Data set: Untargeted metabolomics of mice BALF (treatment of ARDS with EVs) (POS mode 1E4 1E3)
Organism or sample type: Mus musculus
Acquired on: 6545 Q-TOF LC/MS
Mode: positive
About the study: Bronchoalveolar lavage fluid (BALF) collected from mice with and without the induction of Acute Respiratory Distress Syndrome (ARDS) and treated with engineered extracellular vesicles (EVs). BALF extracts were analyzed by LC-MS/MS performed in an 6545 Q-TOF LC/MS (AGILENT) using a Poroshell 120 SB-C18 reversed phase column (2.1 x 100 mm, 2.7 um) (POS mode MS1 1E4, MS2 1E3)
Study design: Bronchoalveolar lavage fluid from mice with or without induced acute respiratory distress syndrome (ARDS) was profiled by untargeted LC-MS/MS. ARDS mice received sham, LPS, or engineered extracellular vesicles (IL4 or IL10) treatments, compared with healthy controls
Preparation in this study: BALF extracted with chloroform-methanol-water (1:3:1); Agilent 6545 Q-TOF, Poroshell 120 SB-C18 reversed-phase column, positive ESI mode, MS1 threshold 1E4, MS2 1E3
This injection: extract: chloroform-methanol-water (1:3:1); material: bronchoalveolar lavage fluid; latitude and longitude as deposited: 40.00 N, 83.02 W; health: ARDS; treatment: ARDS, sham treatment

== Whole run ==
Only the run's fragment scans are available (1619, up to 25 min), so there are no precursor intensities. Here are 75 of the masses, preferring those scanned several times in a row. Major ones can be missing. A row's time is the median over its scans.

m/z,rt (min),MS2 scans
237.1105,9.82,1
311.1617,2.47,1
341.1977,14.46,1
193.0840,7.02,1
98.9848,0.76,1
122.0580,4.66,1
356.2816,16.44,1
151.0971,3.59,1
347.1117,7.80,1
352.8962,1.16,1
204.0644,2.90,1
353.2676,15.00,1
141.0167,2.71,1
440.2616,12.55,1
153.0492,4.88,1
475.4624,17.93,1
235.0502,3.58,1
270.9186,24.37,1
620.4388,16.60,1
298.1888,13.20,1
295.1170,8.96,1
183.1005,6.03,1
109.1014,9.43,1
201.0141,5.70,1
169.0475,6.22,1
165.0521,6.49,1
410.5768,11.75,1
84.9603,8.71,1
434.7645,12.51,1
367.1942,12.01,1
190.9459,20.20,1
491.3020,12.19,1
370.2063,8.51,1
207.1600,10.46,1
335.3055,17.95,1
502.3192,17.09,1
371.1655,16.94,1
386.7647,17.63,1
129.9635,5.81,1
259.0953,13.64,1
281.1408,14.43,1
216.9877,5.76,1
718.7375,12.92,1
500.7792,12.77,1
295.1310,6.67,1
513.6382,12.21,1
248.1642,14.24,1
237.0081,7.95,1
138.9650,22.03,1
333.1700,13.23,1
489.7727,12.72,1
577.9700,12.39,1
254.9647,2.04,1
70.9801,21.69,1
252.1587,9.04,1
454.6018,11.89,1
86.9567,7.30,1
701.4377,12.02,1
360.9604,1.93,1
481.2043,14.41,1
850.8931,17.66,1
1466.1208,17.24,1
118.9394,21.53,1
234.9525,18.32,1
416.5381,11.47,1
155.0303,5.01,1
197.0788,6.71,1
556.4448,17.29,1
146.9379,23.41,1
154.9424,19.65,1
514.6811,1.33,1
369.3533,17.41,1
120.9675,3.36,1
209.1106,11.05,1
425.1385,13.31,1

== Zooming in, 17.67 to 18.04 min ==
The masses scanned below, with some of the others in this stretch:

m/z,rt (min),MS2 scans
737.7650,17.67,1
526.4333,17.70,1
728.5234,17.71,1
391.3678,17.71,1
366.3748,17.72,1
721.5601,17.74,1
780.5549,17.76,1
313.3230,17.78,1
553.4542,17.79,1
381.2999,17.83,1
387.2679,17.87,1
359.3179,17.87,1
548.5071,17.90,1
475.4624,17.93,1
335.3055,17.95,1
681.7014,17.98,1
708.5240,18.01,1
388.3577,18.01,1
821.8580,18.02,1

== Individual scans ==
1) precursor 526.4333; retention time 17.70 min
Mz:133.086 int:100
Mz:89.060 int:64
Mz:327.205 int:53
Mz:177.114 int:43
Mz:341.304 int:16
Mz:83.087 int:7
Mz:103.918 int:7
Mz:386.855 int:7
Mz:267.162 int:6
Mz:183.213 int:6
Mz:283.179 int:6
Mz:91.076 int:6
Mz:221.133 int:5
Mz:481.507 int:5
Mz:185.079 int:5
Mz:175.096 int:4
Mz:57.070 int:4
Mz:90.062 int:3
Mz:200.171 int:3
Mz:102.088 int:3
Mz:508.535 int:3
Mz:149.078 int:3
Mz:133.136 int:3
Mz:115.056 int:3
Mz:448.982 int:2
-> Tentatively CCCCCCCCCCCCCOCCOCCOCCOCCOCCOCCOCCO or a related isomer (C27H56O8, [M+NH4]+). Confidence 0.63. Likely class: Organooxygen compounds. This scan alone may not settle the call.
Annotated peaks:
  91.076 C4H11O2+

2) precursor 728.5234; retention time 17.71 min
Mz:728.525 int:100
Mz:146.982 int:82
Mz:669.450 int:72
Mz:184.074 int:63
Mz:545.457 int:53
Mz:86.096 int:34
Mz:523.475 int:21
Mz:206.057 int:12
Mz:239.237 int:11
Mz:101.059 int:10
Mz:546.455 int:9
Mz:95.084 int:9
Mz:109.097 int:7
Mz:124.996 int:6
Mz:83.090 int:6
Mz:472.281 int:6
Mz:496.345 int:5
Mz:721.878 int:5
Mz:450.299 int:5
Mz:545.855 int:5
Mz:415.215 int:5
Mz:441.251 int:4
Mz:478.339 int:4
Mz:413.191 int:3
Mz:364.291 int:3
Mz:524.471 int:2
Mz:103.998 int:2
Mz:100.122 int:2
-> Ion C38H76NNaO8P+, likely [M+Na]+ of C38H76NO8P; structure open. Confidence 0.72. Likely class: Glycerophospholipids.
Annotated peaks:
  728.525 precursor
  669.450 C35H67NaO8P+ (C3H9N lost)
  523.475 C33H63O4+
  472.281 C22H44NNaO6P+
  239.237 C16H31O+
  206.057 C11H10O4+•
  146.982 C2H5NaO4P+
  101.059 C5H9O2+

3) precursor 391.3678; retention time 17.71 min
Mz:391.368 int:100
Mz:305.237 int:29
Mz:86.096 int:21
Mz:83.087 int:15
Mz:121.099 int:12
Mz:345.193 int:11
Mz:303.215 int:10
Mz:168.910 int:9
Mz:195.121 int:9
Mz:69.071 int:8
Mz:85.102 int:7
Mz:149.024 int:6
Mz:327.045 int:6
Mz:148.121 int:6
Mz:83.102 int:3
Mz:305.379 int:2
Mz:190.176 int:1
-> Ion formula probably C23H48N2NaO+. Another ion of the same compound would help confirm this.

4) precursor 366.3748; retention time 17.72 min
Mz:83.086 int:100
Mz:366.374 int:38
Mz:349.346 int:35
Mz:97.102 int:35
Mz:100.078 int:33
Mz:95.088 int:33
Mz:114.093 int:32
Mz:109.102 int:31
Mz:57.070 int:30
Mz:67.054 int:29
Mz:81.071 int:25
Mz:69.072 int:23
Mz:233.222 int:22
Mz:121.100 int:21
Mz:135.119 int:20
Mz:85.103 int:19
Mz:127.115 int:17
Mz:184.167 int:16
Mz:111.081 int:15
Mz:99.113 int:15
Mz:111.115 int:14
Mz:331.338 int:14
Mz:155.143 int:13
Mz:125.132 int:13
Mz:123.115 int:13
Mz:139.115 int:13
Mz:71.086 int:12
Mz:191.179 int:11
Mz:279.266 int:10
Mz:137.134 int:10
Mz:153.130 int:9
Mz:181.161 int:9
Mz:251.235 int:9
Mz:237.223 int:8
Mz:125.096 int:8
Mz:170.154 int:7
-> A weak lead: FA 24:1 amide, C24H47NO, [M+H]+. Confidence 0.56.
Annotated peaks:
  366.374 precursor
  349.346 C24H45O+ (NH3 lost)
  331.338 C24H43+ (H2O + NH3 lost)
  191.179 C14H23+
  170.154 C10H20NO+
  155.143 C10H19O+
  137.134 C10H17+
  125.096 C8H13O+
  114.093 C6H12NO+
  111.081 C7H11O+
  109.102 C8H13+
  97.102 C7H13+
  83.086 C6H11+
  81.071 C6H9+
  71.086 C5H11+
  67.054 C5H7+
  57.070 C4H9+

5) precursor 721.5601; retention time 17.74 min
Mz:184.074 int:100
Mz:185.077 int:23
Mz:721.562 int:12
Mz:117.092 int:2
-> Ranked ion formulas (unconfirmed): C38H77N2O10+, score 0.25.

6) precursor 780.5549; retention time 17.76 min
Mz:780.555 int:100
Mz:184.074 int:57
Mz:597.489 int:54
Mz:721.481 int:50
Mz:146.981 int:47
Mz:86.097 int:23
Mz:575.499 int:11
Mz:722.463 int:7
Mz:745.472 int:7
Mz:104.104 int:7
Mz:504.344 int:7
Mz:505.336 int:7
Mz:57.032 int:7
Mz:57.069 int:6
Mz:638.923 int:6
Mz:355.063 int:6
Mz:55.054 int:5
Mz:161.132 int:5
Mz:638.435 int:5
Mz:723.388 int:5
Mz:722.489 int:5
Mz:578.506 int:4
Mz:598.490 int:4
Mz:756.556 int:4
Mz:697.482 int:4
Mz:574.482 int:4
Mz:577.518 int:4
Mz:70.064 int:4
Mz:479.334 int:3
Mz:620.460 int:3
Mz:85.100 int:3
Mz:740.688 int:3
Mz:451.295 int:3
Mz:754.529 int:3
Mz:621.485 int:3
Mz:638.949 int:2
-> The ion is C42H80NNaO8P+. Confidence 0.99. Likely class: Glycerophospholipids.
Annotated peaks:
  780.555 precursor
  721.481 C39H71NaO8P+ (C3H9N lost)
  577.518 C35H70NaO4+
  451.295 C24H45NaO4P+
  86.097 C5H12N+
  70.064 C4H8N+
  55.054 C4H7+

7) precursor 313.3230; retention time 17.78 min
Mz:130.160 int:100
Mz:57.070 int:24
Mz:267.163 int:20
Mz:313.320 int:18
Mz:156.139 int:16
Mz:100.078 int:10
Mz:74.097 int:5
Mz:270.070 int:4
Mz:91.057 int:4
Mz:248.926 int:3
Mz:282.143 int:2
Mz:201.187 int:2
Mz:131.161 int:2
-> Ion C19H41N2O+, likely [M+H]+ of C19H40N2O; structure open. Confidence 0.92. Likely class: Organic carbonic acids and derivatives. This scan alone may not settle the call.
Annotated peaks:
  313.320 precursor
  156.139 C9H18NO+
  130.160 C8H20N+
  74.097 C4H12N+
  57.070 C4H9+
Possible structures for C19H40N2O [M+H]+ (probability):
  1-decyl-3-octylurea, CCCCCCCCCCNC(=O)NCCCCCCCC, p=0.45
  something else, p=0.55

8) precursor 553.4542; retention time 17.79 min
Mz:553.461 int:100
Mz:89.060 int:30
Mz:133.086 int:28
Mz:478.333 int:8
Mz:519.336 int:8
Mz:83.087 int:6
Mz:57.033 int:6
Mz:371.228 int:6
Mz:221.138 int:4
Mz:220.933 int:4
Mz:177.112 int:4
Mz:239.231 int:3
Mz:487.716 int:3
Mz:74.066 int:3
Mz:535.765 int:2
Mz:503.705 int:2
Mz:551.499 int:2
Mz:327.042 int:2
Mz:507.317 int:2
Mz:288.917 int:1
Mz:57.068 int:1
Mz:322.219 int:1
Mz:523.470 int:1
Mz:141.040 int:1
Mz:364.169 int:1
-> Unassigned.

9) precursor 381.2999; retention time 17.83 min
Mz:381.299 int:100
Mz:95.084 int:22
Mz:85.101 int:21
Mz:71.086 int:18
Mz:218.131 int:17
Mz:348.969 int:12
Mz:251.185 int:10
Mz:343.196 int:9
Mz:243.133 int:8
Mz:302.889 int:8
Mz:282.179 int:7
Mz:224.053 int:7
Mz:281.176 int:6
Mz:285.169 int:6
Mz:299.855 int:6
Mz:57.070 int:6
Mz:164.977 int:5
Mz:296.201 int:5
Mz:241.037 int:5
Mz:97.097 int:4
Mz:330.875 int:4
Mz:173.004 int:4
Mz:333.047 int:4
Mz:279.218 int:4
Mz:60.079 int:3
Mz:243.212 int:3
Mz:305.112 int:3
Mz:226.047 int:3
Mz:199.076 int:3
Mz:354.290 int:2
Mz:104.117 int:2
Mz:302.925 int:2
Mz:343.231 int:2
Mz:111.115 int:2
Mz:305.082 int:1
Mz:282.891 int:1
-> The ion is C21H42NaO4+. Another ion of the same compound would help confirm this.

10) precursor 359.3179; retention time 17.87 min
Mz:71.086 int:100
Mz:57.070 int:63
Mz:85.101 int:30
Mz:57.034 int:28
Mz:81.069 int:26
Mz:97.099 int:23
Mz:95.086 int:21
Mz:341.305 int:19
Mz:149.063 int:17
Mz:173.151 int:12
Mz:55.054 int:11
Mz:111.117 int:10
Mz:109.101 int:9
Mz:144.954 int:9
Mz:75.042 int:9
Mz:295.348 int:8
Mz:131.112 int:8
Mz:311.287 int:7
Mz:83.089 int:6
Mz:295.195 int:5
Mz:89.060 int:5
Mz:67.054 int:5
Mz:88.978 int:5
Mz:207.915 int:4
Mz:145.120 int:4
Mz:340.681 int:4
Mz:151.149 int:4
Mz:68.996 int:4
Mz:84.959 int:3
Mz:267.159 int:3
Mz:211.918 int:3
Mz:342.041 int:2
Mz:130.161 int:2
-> [M+H]+ of C21H42O4. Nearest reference: MG 18:0; the fit is partial. Class: monoacylglycerol.
Annotated peaks:
  341.305 C21H41O3+ (H2O lost)
  111.117 C8H15+
  109.101 C8H13+
  95.086 C7H11+
  85.101 C6H13+
  81.069 C6H9+
  71.086 C5H11+
  67.054 C5H7+
  57.070 C4H9+
  57.034 C3H5O+
  55.054 C4H7+

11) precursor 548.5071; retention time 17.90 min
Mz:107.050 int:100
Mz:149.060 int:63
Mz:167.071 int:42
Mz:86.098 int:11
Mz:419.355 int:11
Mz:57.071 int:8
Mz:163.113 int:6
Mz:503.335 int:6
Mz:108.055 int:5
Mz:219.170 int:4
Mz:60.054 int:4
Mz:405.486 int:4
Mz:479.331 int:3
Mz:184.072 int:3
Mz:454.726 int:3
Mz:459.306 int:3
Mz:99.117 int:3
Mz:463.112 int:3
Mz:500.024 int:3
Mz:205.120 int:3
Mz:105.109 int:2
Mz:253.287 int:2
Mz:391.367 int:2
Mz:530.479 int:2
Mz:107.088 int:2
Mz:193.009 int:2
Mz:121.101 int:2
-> Likely Irganox 1076, CCCCCCCCCCCCCCCCCCOC(=O)CCc1cc(C(C)(C)C)c(O)c(C(C)(C)C)c1 or a close isomer (C35H62O3, [M+NH4]+). Confidence 0.89. Likely class: Fatty Acyls.
Annotated peaks:
  419.355 C27H47O3+
  167.071 C9H11O3+
  163.113 C11H15O+
  149.060 C9H9O2+
  107.050 C7H7O+
  57.071 C4H9+
Possible structures for C35H62O3 [M+NH4]+ (probability):
  Irganox 1076, CCCCCCCCCCCCCCCCCCOC(=O)CCc1cc(C(C)(C)C)c(O)c(C(C)(C)C)c1, p=0.40
  something else, p=0.60

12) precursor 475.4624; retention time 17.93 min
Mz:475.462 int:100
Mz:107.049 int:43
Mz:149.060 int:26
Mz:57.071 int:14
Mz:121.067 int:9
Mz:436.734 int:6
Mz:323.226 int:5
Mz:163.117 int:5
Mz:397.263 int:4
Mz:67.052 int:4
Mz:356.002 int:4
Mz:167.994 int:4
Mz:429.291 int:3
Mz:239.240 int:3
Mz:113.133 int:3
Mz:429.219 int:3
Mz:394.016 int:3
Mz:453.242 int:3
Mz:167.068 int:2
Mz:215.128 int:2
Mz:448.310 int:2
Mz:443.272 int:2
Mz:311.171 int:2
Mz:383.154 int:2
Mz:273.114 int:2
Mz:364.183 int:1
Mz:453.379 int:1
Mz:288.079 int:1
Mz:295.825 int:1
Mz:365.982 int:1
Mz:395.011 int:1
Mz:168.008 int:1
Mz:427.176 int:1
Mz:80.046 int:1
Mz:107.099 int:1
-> Unknown.

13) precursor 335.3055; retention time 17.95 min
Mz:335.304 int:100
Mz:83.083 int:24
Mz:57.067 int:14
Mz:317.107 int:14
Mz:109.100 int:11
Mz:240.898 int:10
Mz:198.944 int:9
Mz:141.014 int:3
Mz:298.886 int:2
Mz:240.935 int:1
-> The ion is C19H40N2NaO+. Another ion of the same compound would help confirm this.

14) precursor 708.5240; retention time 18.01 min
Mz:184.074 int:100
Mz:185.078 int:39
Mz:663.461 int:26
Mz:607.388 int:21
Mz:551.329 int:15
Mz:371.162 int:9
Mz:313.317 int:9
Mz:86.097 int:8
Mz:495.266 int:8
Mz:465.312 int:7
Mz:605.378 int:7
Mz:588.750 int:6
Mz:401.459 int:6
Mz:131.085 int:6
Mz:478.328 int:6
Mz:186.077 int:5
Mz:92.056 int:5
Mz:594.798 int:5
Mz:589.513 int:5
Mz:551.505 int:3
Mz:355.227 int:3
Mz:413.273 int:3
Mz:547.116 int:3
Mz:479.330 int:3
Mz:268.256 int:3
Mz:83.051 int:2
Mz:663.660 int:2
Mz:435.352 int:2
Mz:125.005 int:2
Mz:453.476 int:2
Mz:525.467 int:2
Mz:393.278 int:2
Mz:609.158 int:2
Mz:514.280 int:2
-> No annotation.

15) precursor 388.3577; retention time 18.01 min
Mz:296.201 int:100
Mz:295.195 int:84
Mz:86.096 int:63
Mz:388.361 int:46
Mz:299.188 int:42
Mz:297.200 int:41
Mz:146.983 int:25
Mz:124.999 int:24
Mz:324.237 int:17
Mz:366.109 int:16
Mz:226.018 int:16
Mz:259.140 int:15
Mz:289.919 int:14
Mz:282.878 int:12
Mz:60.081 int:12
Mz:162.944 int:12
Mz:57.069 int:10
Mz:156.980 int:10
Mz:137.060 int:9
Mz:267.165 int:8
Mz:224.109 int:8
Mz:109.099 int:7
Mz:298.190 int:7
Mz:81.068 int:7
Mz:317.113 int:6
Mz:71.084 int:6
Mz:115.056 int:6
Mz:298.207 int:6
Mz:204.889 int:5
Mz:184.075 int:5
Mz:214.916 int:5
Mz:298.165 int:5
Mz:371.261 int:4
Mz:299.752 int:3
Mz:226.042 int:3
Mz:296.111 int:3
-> Ion formula probably C24H47NNaO+. Another ion of the same compound would help confirm this. Much of the strong signal is not assigned to this ion.

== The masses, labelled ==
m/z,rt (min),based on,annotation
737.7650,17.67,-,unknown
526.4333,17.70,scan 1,"tentatively CCCCCCCCCCCCCOCCOCCOCCOCCOCCOCCOCCO or an isomer, C27H56O8 [M+NH4]+, usually a lab contaminant"
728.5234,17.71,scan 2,probably C38H76NO8P [M+Na]+
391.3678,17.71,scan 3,tentatively C23H48N2NaO+
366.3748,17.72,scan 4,"tentatively FA 24:1 amide, C24H47NO [M+H]+, usually a lab contaminant"
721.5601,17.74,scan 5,unknown
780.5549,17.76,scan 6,C42H80NNaO8P+
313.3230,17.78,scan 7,probably C19H40N2O [M+H]+
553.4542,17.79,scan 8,unknown
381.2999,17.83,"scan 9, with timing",probably [M+Na]+ of the molecule that gives 359.3179 (tentatively MG 18:0 or an isomer)
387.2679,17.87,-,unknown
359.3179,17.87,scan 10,"tentatively MG 18:0 or an isomer, C21H42O4 [M+H]+"
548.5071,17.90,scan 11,"likely Irganox 1076 or an isomer, C35H62O3 [M+NH4]+, usually a lab contaminant"
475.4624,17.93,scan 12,unknown
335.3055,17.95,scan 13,probably C19H40N2NaO+
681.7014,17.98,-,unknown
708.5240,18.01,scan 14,unknown
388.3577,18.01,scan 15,tentatively C24H47NNaO+ (the spectrum may be mixed)
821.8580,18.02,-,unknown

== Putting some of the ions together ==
- At 17.87 min, 2 masses probably come from one molecule, tentatively MG 18:0 or an isomer (C21H42O4): 359.3179 [M+H]+ and 381.2999 [M+Na]+.